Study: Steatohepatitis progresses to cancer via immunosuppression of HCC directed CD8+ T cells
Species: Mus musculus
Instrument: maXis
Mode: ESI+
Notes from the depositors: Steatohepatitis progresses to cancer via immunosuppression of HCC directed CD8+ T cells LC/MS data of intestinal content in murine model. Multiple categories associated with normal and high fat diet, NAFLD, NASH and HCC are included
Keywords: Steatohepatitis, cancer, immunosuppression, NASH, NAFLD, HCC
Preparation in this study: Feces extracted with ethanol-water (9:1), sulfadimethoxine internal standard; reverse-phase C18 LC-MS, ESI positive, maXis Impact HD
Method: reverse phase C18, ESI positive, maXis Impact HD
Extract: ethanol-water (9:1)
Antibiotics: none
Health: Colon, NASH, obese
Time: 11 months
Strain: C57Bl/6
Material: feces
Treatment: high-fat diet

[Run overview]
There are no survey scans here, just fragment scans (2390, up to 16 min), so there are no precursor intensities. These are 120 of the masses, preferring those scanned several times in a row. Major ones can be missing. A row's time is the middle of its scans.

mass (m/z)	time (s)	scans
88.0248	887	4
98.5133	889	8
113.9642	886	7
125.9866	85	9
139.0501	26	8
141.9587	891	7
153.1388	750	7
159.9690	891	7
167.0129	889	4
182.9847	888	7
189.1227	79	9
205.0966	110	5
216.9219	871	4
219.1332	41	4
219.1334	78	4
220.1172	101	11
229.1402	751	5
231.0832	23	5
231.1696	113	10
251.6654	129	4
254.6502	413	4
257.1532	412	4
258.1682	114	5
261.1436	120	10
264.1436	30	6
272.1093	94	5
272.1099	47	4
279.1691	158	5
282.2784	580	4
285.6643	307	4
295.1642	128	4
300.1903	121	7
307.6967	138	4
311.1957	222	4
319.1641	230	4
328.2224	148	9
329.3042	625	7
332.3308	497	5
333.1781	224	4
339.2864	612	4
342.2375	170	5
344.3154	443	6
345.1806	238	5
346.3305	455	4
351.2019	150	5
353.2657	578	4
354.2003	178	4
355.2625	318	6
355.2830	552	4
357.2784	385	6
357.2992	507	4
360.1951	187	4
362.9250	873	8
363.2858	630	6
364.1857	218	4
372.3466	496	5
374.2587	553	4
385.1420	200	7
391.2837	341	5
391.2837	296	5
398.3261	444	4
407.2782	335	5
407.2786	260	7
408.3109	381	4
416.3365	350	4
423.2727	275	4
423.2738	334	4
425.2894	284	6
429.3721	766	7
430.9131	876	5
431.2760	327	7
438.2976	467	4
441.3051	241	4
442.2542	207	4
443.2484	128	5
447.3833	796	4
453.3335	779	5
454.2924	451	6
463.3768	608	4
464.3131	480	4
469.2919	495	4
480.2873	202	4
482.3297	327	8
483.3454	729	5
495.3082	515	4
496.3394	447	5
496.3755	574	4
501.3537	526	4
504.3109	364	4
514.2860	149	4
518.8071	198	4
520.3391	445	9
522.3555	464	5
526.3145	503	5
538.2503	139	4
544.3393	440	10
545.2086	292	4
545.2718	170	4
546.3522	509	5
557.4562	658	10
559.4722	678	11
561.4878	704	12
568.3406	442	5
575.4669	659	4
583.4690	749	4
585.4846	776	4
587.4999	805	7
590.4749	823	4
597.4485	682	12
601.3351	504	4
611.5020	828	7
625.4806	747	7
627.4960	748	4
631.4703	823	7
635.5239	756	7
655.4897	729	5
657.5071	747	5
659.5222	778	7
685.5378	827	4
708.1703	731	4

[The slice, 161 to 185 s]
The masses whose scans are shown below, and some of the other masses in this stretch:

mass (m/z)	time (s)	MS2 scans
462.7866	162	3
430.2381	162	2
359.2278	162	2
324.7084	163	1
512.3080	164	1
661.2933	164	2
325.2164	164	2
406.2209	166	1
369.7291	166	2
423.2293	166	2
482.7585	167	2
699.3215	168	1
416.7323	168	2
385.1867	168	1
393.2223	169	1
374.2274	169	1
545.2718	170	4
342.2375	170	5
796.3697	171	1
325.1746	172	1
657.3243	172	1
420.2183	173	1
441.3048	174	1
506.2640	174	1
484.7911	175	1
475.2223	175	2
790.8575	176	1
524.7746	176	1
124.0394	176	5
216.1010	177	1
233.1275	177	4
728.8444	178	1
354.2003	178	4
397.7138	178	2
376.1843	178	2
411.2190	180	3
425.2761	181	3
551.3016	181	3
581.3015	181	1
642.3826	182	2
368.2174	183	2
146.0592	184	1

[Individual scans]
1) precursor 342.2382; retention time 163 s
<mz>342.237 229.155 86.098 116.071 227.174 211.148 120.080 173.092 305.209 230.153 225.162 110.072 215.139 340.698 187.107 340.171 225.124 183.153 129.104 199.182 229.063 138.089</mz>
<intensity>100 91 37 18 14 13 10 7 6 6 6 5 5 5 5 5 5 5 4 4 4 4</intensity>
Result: Likely diprotin A, CCC(C)C(N)C(=O)N1CCCC1C(=O)NC(C(=O)O)C(C)CC or a close isomer (C17H31N3O4, [M+H]+).
Fragment ions:
  342.237: C17H32N3O4+ precursor
  230.153: C15H20NO+
  229.155: C11H21N2O3+
  225.124: C11H17N2O3+
  215.139: C10H19N2O3+
  211.148: C16H19+
  187.107: C8H15N2O3+
  173.092: C7H13N2O3+
  120.080: C8H10N+
  116.071: C5H10NO2+
  110.072: C5H8N3+
Chance of each structure for C17H31N3O4 [M+H]+:
  31% diprotin A, CCC(C)C(N)C(=O)N1CCCC1C(=O)NC(C(=O)O)C(C)CC
  6% Leu-Pro-Ile, CCC(C)C(NC(=O)C1CCCN1C(=O)C(N)CC(C)C)C(=O)O
  4% Ile-Pro-Leu, CCC(C)C(N)C(=O)N1CCCC1C(=O)NC(CC(C)C)C(=O)O
  3% Leu-Pro-Leu, CC(C)CC(N)C(=O)N1CCCC1C(=O)NC(CC(C)C)C(=O)O
  56% not listed

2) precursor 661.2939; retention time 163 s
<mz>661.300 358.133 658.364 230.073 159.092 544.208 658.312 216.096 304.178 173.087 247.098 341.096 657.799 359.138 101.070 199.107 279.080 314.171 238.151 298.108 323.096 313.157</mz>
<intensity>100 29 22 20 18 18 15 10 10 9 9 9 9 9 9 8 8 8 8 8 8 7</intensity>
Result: Small ions: 101.070 C4H9N2O+.

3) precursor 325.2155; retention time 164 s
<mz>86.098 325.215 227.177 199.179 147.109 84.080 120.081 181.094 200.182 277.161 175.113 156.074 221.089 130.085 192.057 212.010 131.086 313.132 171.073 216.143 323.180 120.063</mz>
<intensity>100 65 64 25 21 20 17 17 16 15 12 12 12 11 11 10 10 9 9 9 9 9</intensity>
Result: Small ions: 131.086 C10H11+, 120.081 C8H10N+, 84.080 C5H10N+.

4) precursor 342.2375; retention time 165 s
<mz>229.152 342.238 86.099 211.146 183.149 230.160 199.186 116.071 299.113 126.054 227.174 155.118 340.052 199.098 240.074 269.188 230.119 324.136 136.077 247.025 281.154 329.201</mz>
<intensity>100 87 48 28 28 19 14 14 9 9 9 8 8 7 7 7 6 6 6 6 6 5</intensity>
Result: Ion formula C17H32N3O4+; adduct and structure open. A better scan would help confirm this.

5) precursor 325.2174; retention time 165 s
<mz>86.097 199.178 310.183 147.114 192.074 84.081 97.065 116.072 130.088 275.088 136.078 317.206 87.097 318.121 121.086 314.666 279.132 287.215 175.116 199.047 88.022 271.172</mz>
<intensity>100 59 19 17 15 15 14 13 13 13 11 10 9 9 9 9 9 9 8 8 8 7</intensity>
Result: Small ions: 121.086 C5H13O3+, 86.097 C5H12N+, 84.081 C5H10N+.

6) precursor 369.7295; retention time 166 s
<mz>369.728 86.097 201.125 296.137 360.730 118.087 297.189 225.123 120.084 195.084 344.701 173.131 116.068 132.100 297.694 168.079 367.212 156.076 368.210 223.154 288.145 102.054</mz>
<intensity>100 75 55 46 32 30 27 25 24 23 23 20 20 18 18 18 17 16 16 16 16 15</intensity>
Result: Small ions: 118.087 C5H12NO2+, 102.054 C4H8NO2+, 86.097 C5H12N+.

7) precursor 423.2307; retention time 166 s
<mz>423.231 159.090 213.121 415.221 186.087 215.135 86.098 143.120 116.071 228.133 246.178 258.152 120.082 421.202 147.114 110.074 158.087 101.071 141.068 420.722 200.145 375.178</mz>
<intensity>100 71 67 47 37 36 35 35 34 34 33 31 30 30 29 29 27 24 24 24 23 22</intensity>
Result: Small ions: 116.071 C5H10NO2+, 101.071 C4H9N2O+.

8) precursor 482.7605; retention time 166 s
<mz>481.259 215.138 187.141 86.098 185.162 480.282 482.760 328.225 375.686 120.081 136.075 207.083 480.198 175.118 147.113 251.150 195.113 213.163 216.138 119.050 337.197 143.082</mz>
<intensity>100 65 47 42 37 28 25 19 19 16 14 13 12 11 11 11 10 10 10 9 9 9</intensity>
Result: Small ions: 120.081 C8H10N+.

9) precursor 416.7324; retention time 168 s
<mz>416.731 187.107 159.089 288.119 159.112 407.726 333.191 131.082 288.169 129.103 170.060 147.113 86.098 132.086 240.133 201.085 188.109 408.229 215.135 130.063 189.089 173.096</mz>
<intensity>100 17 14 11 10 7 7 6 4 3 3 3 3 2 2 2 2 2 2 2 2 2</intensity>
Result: Unknown.

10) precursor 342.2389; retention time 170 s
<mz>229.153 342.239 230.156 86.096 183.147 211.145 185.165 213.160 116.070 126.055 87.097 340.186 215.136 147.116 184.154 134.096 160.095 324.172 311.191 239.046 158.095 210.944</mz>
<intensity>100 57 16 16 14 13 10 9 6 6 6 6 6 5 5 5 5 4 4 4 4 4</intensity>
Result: Best ion formula, uncertain: C17H32N3O4+. A better scan would help confirm this.

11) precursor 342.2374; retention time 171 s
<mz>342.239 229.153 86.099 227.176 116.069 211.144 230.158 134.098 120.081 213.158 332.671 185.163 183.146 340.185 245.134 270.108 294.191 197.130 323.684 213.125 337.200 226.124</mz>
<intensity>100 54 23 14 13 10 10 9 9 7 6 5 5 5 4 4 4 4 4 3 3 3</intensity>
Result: Ion C17H32N3O4+, likely [M+H]+ of C17H31N3O4; structure open. A better scan would help confirm this.
Fragment ions:
  342.239: C17H32N3O4+ precursor
  229.153: C11H21N2O3+
  227.176: C12H23N2O2+
  213.158: C11H21N2O2+
  213.125: C10H17N2O3+
  211.144: C11H19N2O2+
  120.081: C8H10N+
Chance of each structure for C17H31N3O4 [M+H]+:
  12% diprotin A, CCC(C)C(N)C(=O)N1CCCC1C(=O)NC(C(=O)O)C(C)CC
  4% Leu-Pro-Leu, CC(C)CC(N)C(=O)N1CCCC1C(=O)NC(CC(C)C)C(=O)O
  4% Leu-Pro-Ile, CCC(C)C(NC(=O)C1CCCN1C(=O)C(N)CC(C)C)C(=O)O
  3% Ile-Leu-Pro, CCC(C)C(N)C(=O)NC(CC(C)C)C(=O)N1CCCC1C(=O)O
  3% Leu-Leu-Pro, CC(C)CC(N)C(=O)NC(CC(C)C)C(=O)N1CCCC1C(=O)O
  74% not listed

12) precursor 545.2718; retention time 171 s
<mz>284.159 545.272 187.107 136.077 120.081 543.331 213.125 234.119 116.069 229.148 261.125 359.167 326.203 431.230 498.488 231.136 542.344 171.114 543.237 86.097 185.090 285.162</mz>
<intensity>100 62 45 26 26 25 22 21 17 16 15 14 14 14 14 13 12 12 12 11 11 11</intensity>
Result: Small ions: 136.077 C8H10NO+, 120.081 C8H10N+, 86.097 C5H12N+.

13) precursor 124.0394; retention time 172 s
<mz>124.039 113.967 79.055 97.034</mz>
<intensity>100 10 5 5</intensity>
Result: Best ion formula, uncertain: C6H6NO2+.

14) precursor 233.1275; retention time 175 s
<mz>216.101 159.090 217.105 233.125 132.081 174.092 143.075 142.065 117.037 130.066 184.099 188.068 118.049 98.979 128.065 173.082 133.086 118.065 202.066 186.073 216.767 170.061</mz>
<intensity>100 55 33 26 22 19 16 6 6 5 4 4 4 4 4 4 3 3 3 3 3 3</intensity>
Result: [M+H]+ of C13H16N2O2, probably Tryptophan ethyl ester, CCOC(=O)C(N)Cc1c[nH]c2ccccc12. Class: Carboxylic acids and derivatives.
Fragment ions:
  216.101: C13H14NO2+ (loss of NH3)
  174.092: C11H12NO+ (loss of C2H5NO)
  159.090: C10H11N2+ tryptophan immonium
  142.065: C10H8N+ (loss of C3H9NO2)
  132.081: C9H10N+ (piece *Cc1c[nH]c2ccccc12)
Chance of each structure for C13H16N2O2 [M+H]+:
  82% Tryptophan ethyl ester, CCOC(=O)C(N)Cc1c[nH]c2ccccc12
  18% not listed

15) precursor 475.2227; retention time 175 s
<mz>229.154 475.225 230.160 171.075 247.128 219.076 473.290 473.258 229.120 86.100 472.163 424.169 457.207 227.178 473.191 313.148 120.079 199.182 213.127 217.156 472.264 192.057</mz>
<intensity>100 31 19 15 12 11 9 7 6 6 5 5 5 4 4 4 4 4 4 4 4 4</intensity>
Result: Ion C20H35N4O7S+, likely [M+H]+ of C20H34N4O7S; structure open.
Fragment ions:
  475.225: C20H35N4O7S+ precursor
  229.154: C11H21N2O3+
  227.178: C17H23+
  219.076: C11H11N2O3+
Chance of each structure for C20H34N4O7S [M+H]+:
  9% CCC(C)C(NC(=O)C1CCCN1C(=O)C(CCSC)NC(=O)C(N)CC(=O)O)C(=O)O (in silico)
  4% CSCCC(NC(=O)C(N)CC(=O)O)C(=O)N1CCCC1C(=O)NC(CC(C)C)C(=O)O (in silico)
  87% not listed

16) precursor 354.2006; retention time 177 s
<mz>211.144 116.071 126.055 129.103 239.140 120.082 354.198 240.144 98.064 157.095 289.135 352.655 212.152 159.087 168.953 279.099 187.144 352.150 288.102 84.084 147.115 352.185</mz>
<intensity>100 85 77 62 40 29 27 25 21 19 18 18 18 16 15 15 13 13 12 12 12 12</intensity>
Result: Best ion formula, uncertain: C17H28N3O5+. A better scan would help confirm this.
Fragment ions:
  354.198: C17H28N3O5+ precursor
  239.140: C12H19N2O3+
  211.144: C11H19N2O2+
  187.144: C9H19N2O2+
  126.055: C6H8NO2+
  116.071: C5H10NO2+

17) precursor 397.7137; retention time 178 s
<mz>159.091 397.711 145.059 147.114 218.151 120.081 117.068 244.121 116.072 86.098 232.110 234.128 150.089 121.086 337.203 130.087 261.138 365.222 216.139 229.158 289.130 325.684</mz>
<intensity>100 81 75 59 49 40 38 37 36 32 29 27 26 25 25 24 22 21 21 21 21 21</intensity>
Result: Small ions: 121.086 C5H13O3+, 120.081 C8H10N+.

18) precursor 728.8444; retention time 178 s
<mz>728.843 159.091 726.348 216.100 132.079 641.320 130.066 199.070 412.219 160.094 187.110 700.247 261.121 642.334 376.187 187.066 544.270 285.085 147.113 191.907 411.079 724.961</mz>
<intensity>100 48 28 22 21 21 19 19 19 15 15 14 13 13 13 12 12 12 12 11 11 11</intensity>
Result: Small ions: 159.091 C10H11N2+, 130.066 C9H8N+.

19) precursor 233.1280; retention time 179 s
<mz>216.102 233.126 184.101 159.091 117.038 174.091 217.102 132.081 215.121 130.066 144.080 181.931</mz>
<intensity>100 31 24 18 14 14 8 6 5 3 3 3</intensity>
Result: [M+H]+ of C13H16N2O2; best candidate, uncertain: Tryptophan ethyl ester, CCOC(=O)C(N)Cc1c[nH]c2ccccc12.
Fragment ions:
  233.126: C13H17N2O2+ precursor
  216.102: C13H14NO2+ (loss of NH3)
  174.091: C11H12NO+ (loss of C2H5NO)
  159.091: C10H11N2+ (loss of C3H6O2)
  132.081: C9H10N+
Chance of each structure for C13H16N2O2 [M+H]+:
  64% Tryptophan ethyl ester, CCOC(=O)C(N)Cc1c[nH]c2ccccc12
  36% not listed

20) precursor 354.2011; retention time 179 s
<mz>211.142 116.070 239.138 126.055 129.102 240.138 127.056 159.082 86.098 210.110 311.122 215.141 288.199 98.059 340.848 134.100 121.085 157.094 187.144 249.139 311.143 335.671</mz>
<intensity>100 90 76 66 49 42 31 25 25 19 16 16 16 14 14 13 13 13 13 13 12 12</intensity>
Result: Ion C17H28N3O5+, likely [M+H]+ of C17H27N3O5; structure open. A better scan would help confirm this.
Fragment ions:
  240.138: C16H18NO+
  239.138: C12H19N2O3+
  215.141: C13H17N3+•
  187.144: C9H19N2O2+
  129.102: C6H13N2O+
  126.055: C6H8NO2+
  121.085: C5H13O3+
  116.070: C5H10NO2+
  98.059: C5H8NO+
Chance of each structure for C17H27N3O5 [M+H]+:
  11% CCC(C)C(NC(=O)C1CCCN1C=O)C(=O)N1CCCC1C(=O)O (in silico)
  6% CC(C)CC(NC(=O)C1CCCN1C=O)C(=O)N1CCCC1C(=O)O (in silico)
  83% not listed

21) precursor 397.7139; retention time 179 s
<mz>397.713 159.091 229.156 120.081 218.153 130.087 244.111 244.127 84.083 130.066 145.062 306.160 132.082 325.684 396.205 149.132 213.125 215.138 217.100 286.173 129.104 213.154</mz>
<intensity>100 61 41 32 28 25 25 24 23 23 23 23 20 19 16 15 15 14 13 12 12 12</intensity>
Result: Small ions: 159.091 C10H11N2+, 149.132 C11H17+, 130.087 C6H12NO2+, 130.066 C9H8N+, 120.081 C8H10N+.

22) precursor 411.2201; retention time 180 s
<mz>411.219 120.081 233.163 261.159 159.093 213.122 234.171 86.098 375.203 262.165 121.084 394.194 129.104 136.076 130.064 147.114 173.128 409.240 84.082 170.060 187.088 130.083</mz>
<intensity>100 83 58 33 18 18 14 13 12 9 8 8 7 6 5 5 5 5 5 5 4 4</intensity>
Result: Small ions: 120.081 C8H10N+, 84.082 C5H10N+. Ranked ion formulas (unconfirmed): C17H32N4NaO6+ 0.08.

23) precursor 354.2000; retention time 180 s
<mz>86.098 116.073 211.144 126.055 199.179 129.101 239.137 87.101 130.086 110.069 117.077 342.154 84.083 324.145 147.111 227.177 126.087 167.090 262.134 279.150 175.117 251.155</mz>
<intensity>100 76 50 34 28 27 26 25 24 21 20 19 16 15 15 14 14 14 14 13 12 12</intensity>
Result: Ion formula C17H28N3O5+; adduct and structure open. A better scan would help confirm this.

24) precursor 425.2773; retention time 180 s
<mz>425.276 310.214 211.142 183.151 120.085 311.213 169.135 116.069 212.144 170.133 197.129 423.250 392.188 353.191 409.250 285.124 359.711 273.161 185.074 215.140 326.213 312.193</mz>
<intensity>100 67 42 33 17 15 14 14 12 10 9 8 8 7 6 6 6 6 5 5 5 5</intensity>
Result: Best ion formula, uncertain: C21H37N4O5+. A better scan would help confirm this.

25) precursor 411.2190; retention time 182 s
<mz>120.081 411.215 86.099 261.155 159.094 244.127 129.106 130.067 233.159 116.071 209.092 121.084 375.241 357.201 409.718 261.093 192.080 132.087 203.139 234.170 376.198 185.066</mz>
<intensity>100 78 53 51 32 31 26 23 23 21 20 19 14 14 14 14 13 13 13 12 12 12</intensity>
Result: Neutral losses: HCl to 375.241. Small ions: 120.081 C8H10N+, 116.071 C5H10NO2+.

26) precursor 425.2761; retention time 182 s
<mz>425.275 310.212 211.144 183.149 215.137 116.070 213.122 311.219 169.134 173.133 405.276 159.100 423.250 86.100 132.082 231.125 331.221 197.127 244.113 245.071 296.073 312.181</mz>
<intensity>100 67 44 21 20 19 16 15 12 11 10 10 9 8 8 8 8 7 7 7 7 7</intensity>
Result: Best ion formula, uncertain: C21H37N4O5+. A better scan would help confirm this.
Fragment ions:
  425.275: C21H37N4O5+ precursor
  331.221: C16H31N2O5+ (loss of C5H6N2)
  312.181: C16H26NO5+
  311.219: C16H29N3O3+•
  310.212: C16H28N3O3+
  215.137: C10H19N2O3+
  213.122: C10H17N2O3+
  211.144: C11H19N2O2+
  197.127: C10H17N2O2+
  183.149: C10H19N2O+
  173.133: C13H17+
  169.134: C9H17N2O+
  132.082: C9H10N+
  116.070: C5H10NO2+

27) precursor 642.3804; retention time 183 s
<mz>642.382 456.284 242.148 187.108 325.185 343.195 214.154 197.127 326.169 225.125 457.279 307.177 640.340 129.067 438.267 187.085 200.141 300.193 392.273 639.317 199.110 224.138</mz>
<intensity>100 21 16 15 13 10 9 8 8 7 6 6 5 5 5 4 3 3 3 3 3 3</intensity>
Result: Ion C29H52N7O9+, likely [M+H]+ of C29H51N7O9; structure open. A better scan would help confirm this.
Fragment ions:
  642.382: C29H52N7O9+ precursor
  392.273: C18H38N3O6+
  225.125: C14H15N3+•
  214.154: C10H20N3O2+
  199.110: C12H13N3+•
  187.108: C8H15N2O3+
  129.067: C5H9N2O2+

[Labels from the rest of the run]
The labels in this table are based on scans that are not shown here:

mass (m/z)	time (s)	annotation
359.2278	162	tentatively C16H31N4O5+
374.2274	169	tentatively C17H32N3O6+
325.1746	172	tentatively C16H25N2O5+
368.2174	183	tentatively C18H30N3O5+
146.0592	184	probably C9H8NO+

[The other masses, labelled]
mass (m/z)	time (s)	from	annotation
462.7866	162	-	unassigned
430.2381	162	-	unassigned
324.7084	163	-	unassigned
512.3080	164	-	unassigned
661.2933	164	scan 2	unassigned
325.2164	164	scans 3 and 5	unassigned
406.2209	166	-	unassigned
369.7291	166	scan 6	unassigned
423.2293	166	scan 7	unassigned
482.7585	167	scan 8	unassigned
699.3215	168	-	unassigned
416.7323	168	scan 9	unassigned
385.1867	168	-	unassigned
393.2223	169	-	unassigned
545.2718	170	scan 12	unassigned
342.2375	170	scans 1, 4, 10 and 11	likely diprotin A or an isomer, C17H31N3O4 [M+H]+
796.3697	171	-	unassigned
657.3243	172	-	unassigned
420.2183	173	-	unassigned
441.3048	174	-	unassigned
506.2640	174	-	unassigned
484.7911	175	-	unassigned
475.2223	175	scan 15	probably C20H34N4O7S [M+H]+
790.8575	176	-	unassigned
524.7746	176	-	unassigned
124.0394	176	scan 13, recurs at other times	tentatively C6H6NO2+ (perhaps background, or a peak's tail)
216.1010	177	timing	probably [M+H-NH3]+ of the molecule that gives 233.1275 (likely Tryptophan ethyl ester)
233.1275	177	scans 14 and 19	likely Tryptophan ethyl ester, C13H16N2O2 [M+H]+
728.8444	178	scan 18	unassigned
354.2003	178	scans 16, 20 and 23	probably C17H27N3O5 [M+H]+
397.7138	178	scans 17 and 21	unassigned
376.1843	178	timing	probably [M+Na]+ of the molecule that gives 354.2003 (C17H27N3O5)
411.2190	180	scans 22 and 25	unassigned
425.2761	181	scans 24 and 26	tentatively C21H37N4O5+
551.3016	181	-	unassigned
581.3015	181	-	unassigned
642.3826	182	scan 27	probably C29H51N7O9 [M+H]+

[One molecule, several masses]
- At 177 s, 2 masses probably come from one molecule, likely Tryptophan ethyl ester (C13H16N2O2): 233.1275 [M+H]+ and 216.1010 [M+H-NH3]+.
- At 178 s, 2 masses probably come from one molecule, C17H27N3O5: 354.2003 [M+H]+ and 376.1843 [M+Na]+.